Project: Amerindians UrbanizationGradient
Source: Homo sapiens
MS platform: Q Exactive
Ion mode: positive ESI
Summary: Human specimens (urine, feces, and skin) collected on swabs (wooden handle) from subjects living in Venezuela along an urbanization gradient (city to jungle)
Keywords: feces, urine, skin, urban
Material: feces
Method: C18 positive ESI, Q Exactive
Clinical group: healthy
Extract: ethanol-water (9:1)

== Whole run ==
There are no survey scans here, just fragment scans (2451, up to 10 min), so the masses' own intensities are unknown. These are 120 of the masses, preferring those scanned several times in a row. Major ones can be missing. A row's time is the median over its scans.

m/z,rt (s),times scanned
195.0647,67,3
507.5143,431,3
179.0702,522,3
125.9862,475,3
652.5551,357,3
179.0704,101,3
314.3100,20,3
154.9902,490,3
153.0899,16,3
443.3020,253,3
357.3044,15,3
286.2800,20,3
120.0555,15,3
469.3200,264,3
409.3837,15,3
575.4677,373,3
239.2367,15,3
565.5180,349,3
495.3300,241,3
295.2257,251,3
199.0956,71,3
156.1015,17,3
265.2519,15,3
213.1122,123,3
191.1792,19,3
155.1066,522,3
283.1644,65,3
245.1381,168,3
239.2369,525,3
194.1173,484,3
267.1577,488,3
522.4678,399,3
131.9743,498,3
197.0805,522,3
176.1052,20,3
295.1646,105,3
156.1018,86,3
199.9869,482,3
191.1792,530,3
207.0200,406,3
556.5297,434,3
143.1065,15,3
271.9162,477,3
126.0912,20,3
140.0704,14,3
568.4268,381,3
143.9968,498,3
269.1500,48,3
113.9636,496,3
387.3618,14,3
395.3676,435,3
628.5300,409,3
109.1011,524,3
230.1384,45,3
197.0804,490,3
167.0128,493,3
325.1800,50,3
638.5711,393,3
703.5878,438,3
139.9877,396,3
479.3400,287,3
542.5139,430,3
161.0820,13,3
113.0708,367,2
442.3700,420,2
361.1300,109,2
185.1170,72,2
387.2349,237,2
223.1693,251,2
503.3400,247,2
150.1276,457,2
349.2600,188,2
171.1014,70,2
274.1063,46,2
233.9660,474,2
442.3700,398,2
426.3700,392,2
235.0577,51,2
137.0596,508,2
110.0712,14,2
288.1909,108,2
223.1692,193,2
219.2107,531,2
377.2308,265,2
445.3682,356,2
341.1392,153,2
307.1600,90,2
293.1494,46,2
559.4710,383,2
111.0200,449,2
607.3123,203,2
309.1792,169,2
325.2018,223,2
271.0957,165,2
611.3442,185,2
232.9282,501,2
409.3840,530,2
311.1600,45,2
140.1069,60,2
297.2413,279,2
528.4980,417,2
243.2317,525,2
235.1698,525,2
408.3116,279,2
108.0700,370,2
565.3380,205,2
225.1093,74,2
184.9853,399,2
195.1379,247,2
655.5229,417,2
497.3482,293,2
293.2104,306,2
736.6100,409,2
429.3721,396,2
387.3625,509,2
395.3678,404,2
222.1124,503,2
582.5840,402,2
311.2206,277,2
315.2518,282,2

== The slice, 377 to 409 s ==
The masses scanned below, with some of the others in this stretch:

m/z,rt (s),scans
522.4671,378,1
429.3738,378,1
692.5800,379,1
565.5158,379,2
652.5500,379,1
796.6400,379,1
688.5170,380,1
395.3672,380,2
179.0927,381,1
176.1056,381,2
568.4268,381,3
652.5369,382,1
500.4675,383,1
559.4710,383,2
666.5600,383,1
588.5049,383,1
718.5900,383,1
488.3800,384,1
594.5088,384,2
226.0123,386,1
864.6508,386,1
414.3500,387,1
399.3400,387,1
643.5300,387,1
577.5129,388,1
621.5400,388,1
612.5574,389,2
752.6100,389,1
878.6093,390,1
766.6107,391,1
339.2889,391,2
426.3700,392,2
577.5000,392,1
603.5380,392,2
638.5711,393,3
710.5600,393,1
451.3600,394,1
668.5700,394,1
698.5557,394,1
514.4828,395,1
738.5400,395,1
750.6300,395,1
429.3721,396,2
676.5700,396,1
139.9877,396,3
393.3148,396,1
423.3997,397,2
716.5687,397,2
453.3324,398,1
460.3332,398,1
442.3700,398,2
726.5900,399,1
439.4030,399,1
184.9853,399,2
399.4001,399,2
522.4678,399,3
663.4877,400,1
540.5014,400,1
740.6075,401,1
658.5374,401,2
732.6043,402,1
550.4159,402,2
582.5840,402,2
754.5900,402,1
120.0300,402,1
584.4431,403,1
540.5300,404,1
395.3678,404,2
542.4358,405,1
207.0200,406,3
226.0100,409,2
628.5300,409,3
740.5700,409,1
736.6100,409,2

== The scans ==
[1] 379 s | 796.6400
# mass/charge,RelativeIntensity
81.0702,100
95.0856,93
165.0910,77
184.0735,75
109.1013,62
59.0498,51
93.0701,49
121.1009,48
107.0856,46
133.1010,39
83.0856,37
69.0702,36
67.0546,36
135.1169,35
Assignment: Low-mass fragments fit 109.1013 C8H13+, 107.0856 C8H11+, 95.0856 C7H11+, 93.0701 C7H9+, 83.0856 C6H11+, 81.0702 C6H9+, 69.0702 C5H9+, 67.0546 C5H7+, 59.0498 C3H7O+. No formula scored well. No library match.

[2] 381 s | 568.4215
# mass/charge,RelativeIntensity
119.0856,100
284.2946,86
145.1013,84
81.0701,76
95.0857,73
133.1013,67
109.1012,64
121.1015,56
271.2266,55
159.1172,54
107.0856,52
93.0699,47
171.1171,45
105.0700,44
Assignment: Formula candidates: C32H58NO7+, score 0.51. Under C32H58NO7+: fragments: 284.2946 C18H38NO+, 271.2266 C16H31O3+, 171.1171 C13H15+, 159.1172 C12H15+, 145.1013 C11H13+, 119.0856 C9H11+, 109.1012 C8H13+, 107.0856 C8H11+, 105.0700 C8H9+, 95.0857 C7H11+, 93.0699 C7H9+, 81.0701 C6H9+. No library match.

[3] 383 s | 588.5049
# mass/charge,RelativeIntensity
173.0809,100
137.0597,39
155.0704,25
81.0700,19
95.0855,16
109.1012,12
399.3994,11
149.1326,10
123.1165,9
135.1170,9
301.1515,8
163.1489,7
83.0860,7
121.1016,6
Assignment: Low-mass fragments fit 163.1489 C12H19+, 149.1326 C11H17+, 123.1165 C9H15+, 109.1012 C8H13+, 95.0855 C7H11+, 83.0860 C6H11+, 81.0700 C6H9+. No formula scored well. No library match.

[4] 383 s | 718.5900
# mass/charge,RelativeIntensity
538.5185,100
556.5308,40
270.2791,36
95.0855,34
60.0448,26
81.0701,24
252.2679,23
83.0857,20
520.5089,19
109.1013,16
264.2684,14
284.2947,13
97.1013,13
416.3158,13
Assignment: Low-mass fragments fit 109.1013 C8H13+, 97.1013 C7H13+, 95.0855 C7H11+, 83.0857 C6H11+, 81.0701 C6H9+, 60.0448 C2H6NO+. Formula candidates: C44H81NO4P+, score 0.12. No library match.

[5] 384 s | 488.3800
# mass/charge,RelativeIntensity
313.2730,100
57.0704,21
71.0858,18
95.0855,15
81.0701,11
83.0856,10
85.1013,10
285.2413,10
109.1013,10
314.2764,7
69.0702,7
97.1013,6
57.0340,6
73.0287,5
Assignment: Low-mass fragments fit 109.1013 C8H13+, 97.1013 C7H13+, 95.0855 C7H11+, 85.1013 C6H13+, 83.0856 C6H11+, 81.0701 C6H9+, 73.0287 C3H5O2+, 71.0858 C5H11+, 69.0702 C5H9+, 57.0704 C4H9+, 57.0340 C3H5O+. No formula scored well. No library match.

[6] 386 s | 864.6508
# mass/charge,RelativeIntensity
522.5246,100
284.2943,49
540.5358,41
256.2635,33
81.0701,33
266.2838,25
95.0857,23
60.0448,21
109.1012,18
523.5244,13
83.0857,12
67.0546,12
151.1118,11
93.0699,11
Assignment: Low-mass fragments fit 109.1012 C8H13+, 95.0857 C7H11+, 93.0699 C7H9+, 83.0857 C6H11+, 81.0701 C6H9+, 67.0546 C5H7+, 60.0448 C2H6NO+. No formula scored well. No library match.

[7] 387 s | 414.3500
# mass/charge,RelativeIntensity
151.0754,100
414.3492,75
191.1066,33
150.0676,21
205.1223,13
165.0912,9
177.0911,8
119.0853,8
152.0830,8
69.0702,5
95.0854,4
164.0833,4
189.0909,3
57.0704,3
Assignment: Low-mass fragments fit 119.0853 C9H11+, 69.0702 C5H9+. Formula candidates: C24H49NO2P+, score 0.08. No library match.

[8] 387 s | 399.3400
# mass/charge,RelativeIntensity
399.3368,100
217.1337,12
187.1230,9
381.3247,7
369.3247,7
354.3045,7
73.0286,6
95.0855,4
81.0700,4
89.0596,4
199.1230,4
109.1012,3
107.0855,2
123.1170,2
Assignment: Best ion formula, uncertain: C26H43N2O+.
Fragment ions:
  m/z 81.0700 C6H9+
  m/z 95.0855 C7H11+
  m/z 107.0855 C8H11+
  m/z 109.1012 C8H13+
  m/z 123.1170 C9H15+
  m/z 187.1230 C12H15N2+
  m/z 199.1230 C13H15N2+
  m/z 217.1337 C13H17N2O+
  m/z 354.3045 C24H38N2+•
  m/z 369.3247 C25H41N2+ (loss of CH2O)
  m/z 381.3247 C26H41N2+ (loss of H2O)
  m/z 399.3368 precursor

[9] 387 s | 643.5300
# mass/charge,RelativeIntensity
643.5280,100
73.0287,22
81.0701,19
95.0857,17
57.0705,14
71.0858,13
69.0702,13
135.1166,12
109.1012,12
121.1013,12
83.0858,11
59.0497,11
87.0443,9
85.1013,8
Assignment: Formula candidates: C41H71O5+, score 0.63. If right, neutral C41H70O5, [M+H]+. Under C41H71O5+: assigned product ions: 109.1012 C8H13+, 95.0857 C7H11+, 87.0443 C4H7O2+, 85.1013 C6H13+, 83.0858 C6H11+, 81.0701 C6H9+, 73.0287 C3H5O2+, 71.0858 C5H11+, 69.0702 C5H9+, 59.0497 C3H7O+, 57.0705 C4H9+. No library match. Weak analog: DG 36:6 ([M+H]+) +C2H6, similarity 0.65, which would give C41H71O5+.

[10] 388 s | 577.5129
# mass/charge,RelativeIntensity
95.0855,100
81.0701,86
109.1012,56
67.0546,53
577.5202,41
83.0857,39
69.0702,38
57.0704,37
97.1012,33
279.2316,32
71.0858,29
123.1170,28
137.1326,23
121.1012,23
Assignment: Low-mass fragments fit 137.1326 C10H17+, 123.1170 C9H15+, 109.1012 C8H13+, 97.1012 C7H13+, 95.0855 C7H11+, 83.0857 C6H11+, 81.0701 C6H9+, 71.0858 C5H11+, 69.0702 C5H9+, 67.0546 C5H7+, 57.0704 C4H9+. Formula candidates: C32H69N2O6+, score 0.40. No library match.

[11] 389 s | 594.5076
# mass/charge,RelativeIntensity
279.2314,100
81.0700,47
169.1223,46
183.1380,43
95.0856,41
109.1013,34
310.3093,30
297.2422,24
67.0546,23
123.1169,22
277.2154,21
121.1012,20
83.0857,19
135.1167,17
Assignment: Best ion formula, uncertain: C36H68NO5+.
Fragment ions:
  m/z 67.0546 C5H7+
  m/z 81.0700 C6H9+
  m/z 83.0857 C6H11+
  m/z 95.0856 C7H11+
  m/z 109.1013 C8H13+
  m/z 123.1169 C9H15+
  m/z 169.1223 C10H17O2+
  m/z 183.1380 C11H19O2+
  m/z 277.2154 C18H29O2+
  m/z 279.2314 C18H31O2+
  m/z 297.2422 C18H33O3+
  m/z 310.3093 C20H40NO+

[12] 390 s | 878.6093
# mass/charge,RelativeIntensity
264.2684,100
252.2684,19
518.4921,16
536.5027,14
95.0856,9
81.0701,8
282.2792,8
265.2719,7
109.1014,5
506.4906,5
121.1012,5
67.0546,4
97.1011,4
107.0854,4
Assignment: Low-mass fragments fit 109.1014 C8H13+, 95.0856 C7H11+, 81.0701 C6H9+. No formula scored well. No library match.

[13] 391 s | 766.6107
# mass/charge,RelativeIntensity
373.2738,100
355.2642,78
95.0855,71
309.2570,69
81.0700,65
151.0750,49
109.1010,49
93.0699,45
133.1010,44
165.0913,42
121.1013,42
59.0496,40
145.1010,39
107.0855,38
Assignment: Low-mass fragments fit 145.1010 C11H13+, 109.1010 C8H13+, 107.0855 C8H11+, 95.0855 C7H11+, 93.0699 C7H9+, 81.0700 C6H9+, 59.0496 C3H7O+. No formula scored well. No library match.

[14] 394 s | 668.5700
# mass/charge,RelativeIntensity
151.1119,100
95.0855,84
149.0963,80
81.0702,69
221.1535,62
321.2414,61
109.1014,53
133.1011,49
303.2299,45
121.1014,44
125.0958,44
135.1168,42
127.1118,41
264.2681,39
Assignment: Low-mass fragments fit 109.1014 C8H13+, 95.0855 C7H11+, 81.0702 C6H9+. Formula candidates: C35H79N3O6P+, score 0.09. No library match.

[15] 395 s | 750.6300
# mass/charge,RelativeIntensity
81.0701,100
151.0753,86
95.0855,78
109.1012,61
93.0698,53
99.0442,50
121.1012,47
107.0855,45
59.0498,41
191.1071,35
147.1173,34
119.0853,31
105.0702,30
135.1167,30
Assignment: Low-mass fragments fit 147.1173 C11H15+, 119.0853 C9H11+, 109.1012 C8H13+, 107.0855 C8H11+, 105.0702 C8H9+, 95.0855 C7H11+, 93.0698 C7H9+, 81.0701 C6H9+, 59.0498 C3H7O+. Formula candidates: C49H85NO2P+, score 0.13. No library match.

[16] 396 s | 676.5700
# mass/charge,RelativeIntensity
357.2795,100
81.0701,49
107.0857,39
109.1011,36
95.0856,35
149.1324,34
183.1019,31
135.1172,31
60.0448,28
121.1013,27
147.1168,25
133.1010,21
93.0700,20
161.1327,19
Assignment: Formula candidates: C38H78NO8+, score 0.67. Under C38H78NO8+: assigned product ions: 357.2795 C24H37O2+, 183.1019 C10H15O3+, 161.1327 C12H17+, 149.1324 C11H17+, 147.1168 C11H15+, 109.1011 C8H13+, 107.0857 C8H11+, 95.0856 C7H11+, 93.0700 C7H9+, 81.0701 C6H9+, 60.0448 C2H6NO+. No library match.

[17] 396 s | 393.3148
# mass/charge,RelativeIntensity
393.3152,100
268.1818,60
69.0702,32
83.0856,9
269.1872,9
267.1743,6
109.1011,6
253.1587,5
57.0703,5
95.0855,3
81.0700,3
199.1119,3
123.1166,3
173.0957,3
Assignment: Tentatively Ergosta-4,6,8(14),22-tetraen-3-one, CC(C)C(C)C=CC(C)C1CCC2=C3C=CC4=CC(=O)CCC4(C)C3CCC21C (C28H40O, [M+H]+).
Candidates for C28H40O [M+H]+, with the chance of each:
  Ergosta-4,6,8(14),22-tetraen-3-one, CC(C)C(C)C=CC(C)C1CCC2=C3C=CC4=CC(=O)CCC4(C)C3CCC21C (68%)
  other (32%)
Fragment ions:
  m/z 57.0703 C4H9+
  m/z 69.0702 C5H9+
  m/z 81.0700 C6H9+
  m/z 83.0856 C6H11+
  m/z 95.0855 C7H11+
  m/z 109.1011 C8H13+
  m/z 123.1166 C9H15+
  m/z 173.0957 C12H13O+
  m/z 199.1119 C14H15O+
  m/z 253.1587 C18H21O+
  m/z 267.1743 C19H23O+
  m/z 268.1818 C19H24O+•
  m/z 393.3152 precursor

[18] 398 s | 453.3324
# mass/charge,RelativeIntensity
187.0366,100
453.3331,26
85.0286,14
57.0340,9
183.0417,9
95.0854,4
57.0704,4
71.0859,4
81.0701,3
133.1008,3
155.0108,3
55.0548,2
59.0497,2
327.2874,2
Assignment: Best ion formula, uncertain: C28H46NaO3+.
Candidates for C28H46O3 [M+Na]+, with the chance of each:
  Cc1cc(O)c(C=O)c2c1OC(C)(CCCC(C)CCCC(C)CCCC(C)C)CC2 (18%)
  CC1=C(C)C2=C(CCC(C)(CCCC(C)CCCC(C)CCCC(C)C)O2)C(=O)C1=O (10%)
  Cc1c(O)cc2c(c1C=O)OC(C)(CCCC(C)CCCC(C)CCCC(C)C)CC2 (7%)
  CC(=CCC1=C(O)C(C)=C(C)C(=O)C1=O)CCCC(C)CCCC(C)CCCC(C)C (6%)
  CC(=O)c1c(O)ccc2c1OC(C)(CCCC(C)CCCC(C)CCCC(C)C)CC2 (5%)
  other (54%)
Fragment ions:
  m/z 57.0340 C3H5O+
  m/z 85.0286 C4H5O2+
  m/z 183.0417 C10H8NaO2+
  m/z 187.0366 C9H8NaO3+
  m/z 453.3331 precursor

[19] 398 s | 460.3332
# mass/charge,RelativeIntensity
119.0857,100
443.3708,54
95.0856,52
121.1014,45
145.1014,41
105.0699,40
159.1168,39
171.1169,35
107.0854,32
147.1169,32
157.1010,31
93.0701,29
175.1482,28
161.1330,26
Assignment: Low-mass fragments fit 171.1169 C13H15+, 161.1330 C12H17+, 159.1168 C12H15+, 157.1010 C12H13+, 147.1169 C11H15+, 145.1014 C11H13+, 119.0857 C9H11+, 107.0854 C8H11+, 105.0699 C8H9+, 95.0856 C7H11+, 93.0701 C7H9+. No formula scored well. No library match.

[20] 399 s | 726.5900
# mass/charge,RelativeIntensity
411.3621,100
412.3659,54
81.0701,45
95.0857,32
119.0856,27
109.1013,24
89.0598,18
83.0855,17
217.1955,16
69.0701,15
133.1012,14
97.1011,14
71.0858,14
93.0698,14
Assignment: Low-mass fragments fit 119.0856 C9H11+, 109.1013 C8H13+, 97.1011 C7H13+, 95.0857 C7H11+, 93.0698 C7H9+, 89.0598 C4H9O2+, 83.0855 C6H11+, 81.0701 C6H9+, 71.0858 C5H11+, 69.0701 C5H9+. Possible markers: 89.0598 (polyethylene glycol unit). No formula scored well. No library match.

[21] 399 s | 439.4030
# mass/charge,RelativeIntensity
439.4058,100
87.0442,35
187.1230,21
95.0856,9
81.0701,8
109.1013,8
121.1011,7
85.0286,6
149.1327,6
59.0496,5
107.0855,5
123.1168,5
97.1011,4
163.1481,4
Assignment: Low-mass fragments fit 163.1481 C12H19+, 149.1327 C11H17+, 123.1168 C9H15+, 109.1013 C8H13+, 107.0855 C8H11+, 97.1011 C7H13+, 95.0856 C7H11+, 87.0442 C4H7O2+, 85.0286 C4H5O2+, 81.0701 C6H9+, 59.0496 C3H7O+. No formula scored well. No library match.

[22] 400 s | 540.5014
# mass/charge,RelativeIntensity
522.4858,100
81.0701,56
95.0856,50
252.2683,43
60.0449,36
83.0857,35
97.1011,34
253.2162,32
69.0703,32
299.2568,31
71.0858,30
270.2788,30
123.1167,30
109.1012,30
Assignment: Low-mass fragments fit 123.1167 C9H15+, 109.1012 C8H13+, 97.1011 C7H13+, 95.0856 C7H11+, 83.0857 C6H11+, 81.0701 C6H9+, 71.0858 C5H11+, 69.0703 C5H9+, 60.0449 C2H6NO+. Formula candidates: C33H66NO4+, score 0.45. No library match.

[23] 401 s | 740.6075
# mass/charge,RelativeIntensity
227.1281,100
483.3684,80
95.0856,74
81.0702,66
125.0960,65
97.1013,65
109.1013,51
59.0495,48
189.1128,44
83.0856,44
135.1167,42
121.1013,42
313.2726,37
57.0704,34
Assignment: Low-mass fragments fit 109.1013 C8H13+, 97.1013 C7H13+, 95.0856 C7H11+, 83.0856 C6H11+, 81.0702 C6H9+, 59.0495 C3H7O+, 57.0704 C4H9+. Formula candidates: C43H82NO8+, score 0.23. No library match.

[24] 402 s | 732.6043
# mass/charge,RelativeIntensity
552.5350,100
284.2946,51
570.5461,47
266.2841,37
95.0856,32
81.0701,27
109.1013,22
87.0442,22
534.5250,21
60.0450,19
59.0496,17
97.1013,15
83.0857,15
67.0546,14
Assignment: [M+H]+ of HexCer 35:0;O3, C41H81NO9.
Fragment ions:
  m/z 59.0496 C3H7O+
  m/z 60.0450 C2H6NO+
  m/z 67.0546 C5H7+
  m/z 81.0701 C6H9+
  m/z 83.0857 C6H11+
  m/z 87.0442 C4H7O2+
  m/z 95.0856 C7H11+
  m/z 97.1013 C7H13+
  m/z 109.1013 C8H13+
  m/z 266.2841 C18H36N+
  m/z 284.2946 C18H38NO+
  m/z 534.5250 C35H68NO2+
  m/z 552.5350 C35H70NO3+
  m/z 570.5461 C35H72NO4+

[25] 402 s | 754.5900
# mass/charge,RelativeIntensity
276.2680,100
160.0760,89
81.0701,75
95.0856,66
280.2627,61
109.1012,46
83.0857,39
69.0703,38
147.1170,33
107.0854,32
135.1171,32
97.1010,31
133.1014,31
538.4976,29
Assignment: Comes out with scan 24, and together they fit one molecule, C41H81NO9, as [M+H]+ there and [M+Na]+ here. From this scan alone: Low-mass fragments fit 147.1170 C11H15+, 109.1012 C8H13+, 107.0854 C8H11+, 97.1010 C7H13+, 95.0856 C7H11+, 83.0857 C6H11+, 81.0701 C6H9+, 69.0703 C5H9+. No formula scored well. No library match.

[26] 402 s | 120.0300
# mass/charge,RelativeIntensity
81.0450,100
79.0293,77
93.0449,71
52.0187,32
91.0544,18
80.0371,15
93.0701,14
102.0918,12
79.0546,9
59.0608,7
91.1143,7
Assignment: Low-mass fragments fit 81.0450 C4H5N2+, 52.0187 C3H2N+. No formula scored well. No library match.

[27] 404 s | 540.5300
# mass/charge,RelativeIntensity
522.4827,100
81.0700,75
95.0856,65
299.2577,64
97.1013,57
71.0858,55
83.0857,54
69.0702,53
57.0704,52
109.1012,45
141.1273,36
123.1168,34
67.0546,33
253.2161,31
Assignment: Ion formula C34H70NO3+; adduct and structure open.
Fragment ions:
  m/z 57.0704 C4H9+
  m/z 67.0546 C5H7+
  m/z 69.0702 C5H9+
  m/z 71.0858 C5H11+
  m/z 81.0700 C6H9+
  m/z 83.0857 C6H11+
  m/z 95.0856 C7H11+
  m/z 97.1013 C7H13+
  m/z 109.1012 C8H13+
  m/z 123.1168 C9H15+
  m/z 141.1273 C9H17O+
  m/z 253.2161 C16H29O2+
  m/z 299.2577 C18H35O3+

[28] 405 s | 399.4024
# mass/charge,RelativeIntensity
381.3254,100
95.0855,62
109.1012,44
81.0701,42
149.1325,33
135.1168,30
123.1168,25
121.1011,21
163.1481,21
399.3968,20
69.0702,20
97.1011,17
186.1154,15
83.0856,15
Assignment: Low-mass fragments fit 163.1481 C12H19+, 149.1325 C11H17+, 123.1168 C9H15+, 109.1012 C8H13+, 97.1011 C7H13+, 95.0855 C7H11+, 83.0856 C6H11+, 81.0701 C6H9+, 69.0702 C5H9+. No formula scored well. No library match.

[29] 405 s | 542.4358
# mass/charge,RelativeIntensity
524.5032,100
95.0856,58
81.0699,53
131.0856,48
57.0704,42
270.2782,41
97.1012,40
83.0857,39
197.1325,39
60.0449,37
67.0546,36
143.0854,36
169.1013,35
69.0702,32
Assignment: Low-mass fragments fit 169.1013 C13H13+, 143.0854 C11H11+, 131.0856 C10H11+, 97.1012 C7H13+, 95.0856 C7H11+, 83.0857 C6H11+, 81.0699 C6H9+, 69.0702 C5H9+, 67.0546 C5H7+, 60.0449 C2H6NO+, 57.0704 C4H9+. No formula scored well. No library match.

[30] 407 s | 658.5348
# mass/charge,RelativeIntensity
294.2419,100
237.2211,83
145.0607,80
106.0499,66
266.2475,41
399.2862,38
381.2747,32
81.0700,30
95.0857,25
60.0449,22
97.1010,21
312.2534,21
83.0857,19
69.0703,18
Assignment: [M+NH4]+ of C36H68N2O7; a weak lead is CCCCCCCCCCCCCCCCCCC(=O)OC(CCCCC)CCCCCC(=O)NCC(=O)NC(CO)C(=O)O or something close to it. Class: Carboxylic acids and derivatives.
Fragment ions:
  m/z 60.0449 C2H6NO+
  m/z 69.0703 C5H9+
  m/z 81.0700 C6H9+
  m/z 83.0857 C6H11+
  m/z 95.0857 C7H11+
  m/z 97.1010 C7H13+
  m/z 106.0499 C3H8NO3+
  m/z 145.0607 C5H9N2O3+
  m/z 237.2211 C16H29O+
  m/z 266.2475 C17H32NO+
  m/z 294.2419 C18H32NO2+
  m/z 312.2534 C18H34NO3+
  m/z 399.2862 C21H39N2O5+

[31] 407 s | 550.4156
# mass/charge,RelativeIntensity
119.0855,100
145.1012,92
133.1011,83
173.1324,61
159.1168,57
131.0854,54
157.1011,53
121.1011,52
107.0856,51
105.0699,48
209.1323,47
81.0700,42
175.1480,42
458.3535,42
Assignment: Low-mass fragments fit 173.1324 C13H17+, 159.1168 C12H15+, 157.1011 C12H13+, 145.1012 C11H13+, 131.0854 C10H11+, 119.0855 C9H11+, 107.0856 C8H11+, 105.0699 C8H9+, 81.0700 C6H9+. No formula scored well. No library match.

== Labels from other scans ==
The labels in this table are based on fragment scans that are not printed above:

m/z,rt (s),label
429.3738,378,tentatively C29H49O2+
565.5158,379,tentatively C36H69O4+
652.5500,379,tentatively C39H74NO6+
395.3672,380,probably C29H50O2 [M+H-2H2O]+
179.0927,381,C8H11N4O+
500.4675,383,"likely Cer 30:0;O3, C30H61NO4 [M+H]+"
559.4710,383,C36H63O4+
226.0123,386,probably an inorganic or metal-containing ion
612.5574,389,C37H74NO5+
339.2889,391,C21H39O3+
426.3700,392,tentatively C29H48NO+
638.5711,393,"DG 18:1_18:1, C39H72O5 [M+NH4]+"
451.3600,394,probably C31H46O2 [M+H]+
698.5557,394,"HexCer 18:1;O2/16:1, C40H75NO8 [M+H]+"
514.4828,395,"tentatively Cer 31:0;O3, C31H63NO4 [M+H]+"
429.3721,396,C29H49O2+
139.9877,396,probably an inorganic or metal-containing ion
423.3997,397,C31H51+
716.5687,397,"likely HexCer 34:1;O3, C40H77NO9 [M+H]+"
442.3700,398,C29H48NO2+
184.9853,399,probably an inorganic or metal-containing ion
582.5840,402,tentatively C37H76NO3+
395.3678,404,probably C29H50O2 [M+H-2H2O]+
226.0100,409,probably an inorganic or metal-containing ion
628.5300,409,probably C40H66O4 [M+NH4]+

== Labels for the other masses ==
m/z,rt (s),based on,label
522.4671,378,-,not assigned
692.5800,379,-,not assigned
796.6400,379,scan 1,not assigned
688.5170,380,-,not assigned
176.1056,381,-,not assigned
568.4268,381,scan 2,not assigned
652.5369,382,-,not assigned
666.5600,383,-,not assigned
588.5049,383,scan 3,not assigned
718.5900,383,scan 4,not assigned
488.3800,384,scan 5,not assigned
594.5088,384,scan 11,tentatively C36H68NO5+
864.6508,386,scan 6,not assigned
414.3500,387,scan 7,not assigned
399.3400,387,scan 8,tentatively C26H43N2O+
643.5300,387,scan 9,not assigned
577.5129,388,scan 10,not assigned
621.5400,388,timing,probably [M+H]+ of the molecule that gives 638.5711 (DG 18:1_18:1)
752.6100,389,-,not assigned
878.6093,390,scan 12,not assigned
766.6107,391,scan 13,not assigned
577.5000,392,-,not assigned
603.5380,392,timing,probably [M+H-H2O]+ of the molecule that gives 638.5711 (DG 18:1_18:1)
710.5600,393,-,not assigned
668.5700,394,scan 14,not assigned
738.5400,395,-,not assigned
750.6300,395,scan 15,not assigned
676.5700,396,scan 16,not assigned
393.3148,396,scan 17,"tentatively Ergosta-4,6,8(14),22-tetraen-3-one, C28H40O [M+H]+"
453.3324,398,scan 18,tentatively C28H46NaO3+
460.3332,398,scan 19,not assigned
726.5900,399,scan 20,not assigned
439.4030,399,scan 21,not assigned
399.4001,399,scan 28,not assigned
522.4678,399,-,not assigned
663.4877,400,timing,probably [M+Na]+ of the molecule that gives 658.5374 (C36H68N2O7)
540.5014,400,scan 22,not assigned
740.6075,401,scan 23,not assigned
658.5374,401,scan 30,"tentatively CCCCCCCCCCCCCCCCCCC(=O)OC(CCCCC)CCCCCC(=O)NCC(=O)NC(CO)C(=O)O or an isomer, C36H68N2O7 [M+NH4]+"
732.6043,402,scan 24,"HexCer 35:0;O3, C41H81NO9 [M+H]+"
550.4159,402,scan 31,not assigned
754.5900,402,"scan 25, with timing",probably [M+Na]+ of the molecule that gives 732.6043 (HexCer 35:0;O3)
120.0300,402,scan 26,not assigned
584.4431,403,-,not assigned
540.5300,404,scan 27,C34H70NO3+
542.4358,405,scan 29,not assigned
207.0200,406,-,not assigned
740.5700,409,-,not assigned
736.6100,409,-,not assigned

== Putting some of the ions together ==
- At 393 s, 3 masses probably come from one molecule, DG 18:1_18:1 (C39H72O5): 638.5711 [M+NH4]+, 621.5400 [M+H]+ and 603.5380 [M+H-H2O]+.
- At 401 s, 2 masses probably come from one molecule, tentatively CCCCCCCCCCCCCCCCCCC(=O)OC(CCCCC)CCCCCC(=O)NCC(=O)NC(CO)C(=O)O or an isomer (C36H68N2O7): 658.5374 [M+NH4]+ and 663.4877 [M+Na]+.
- At 402 s, 2 masses probably come from one molecule, HexCer 35:0;O3 (C41H81NO9): 732.6043 [M+H]+ and 754.5900 [M+Na]+.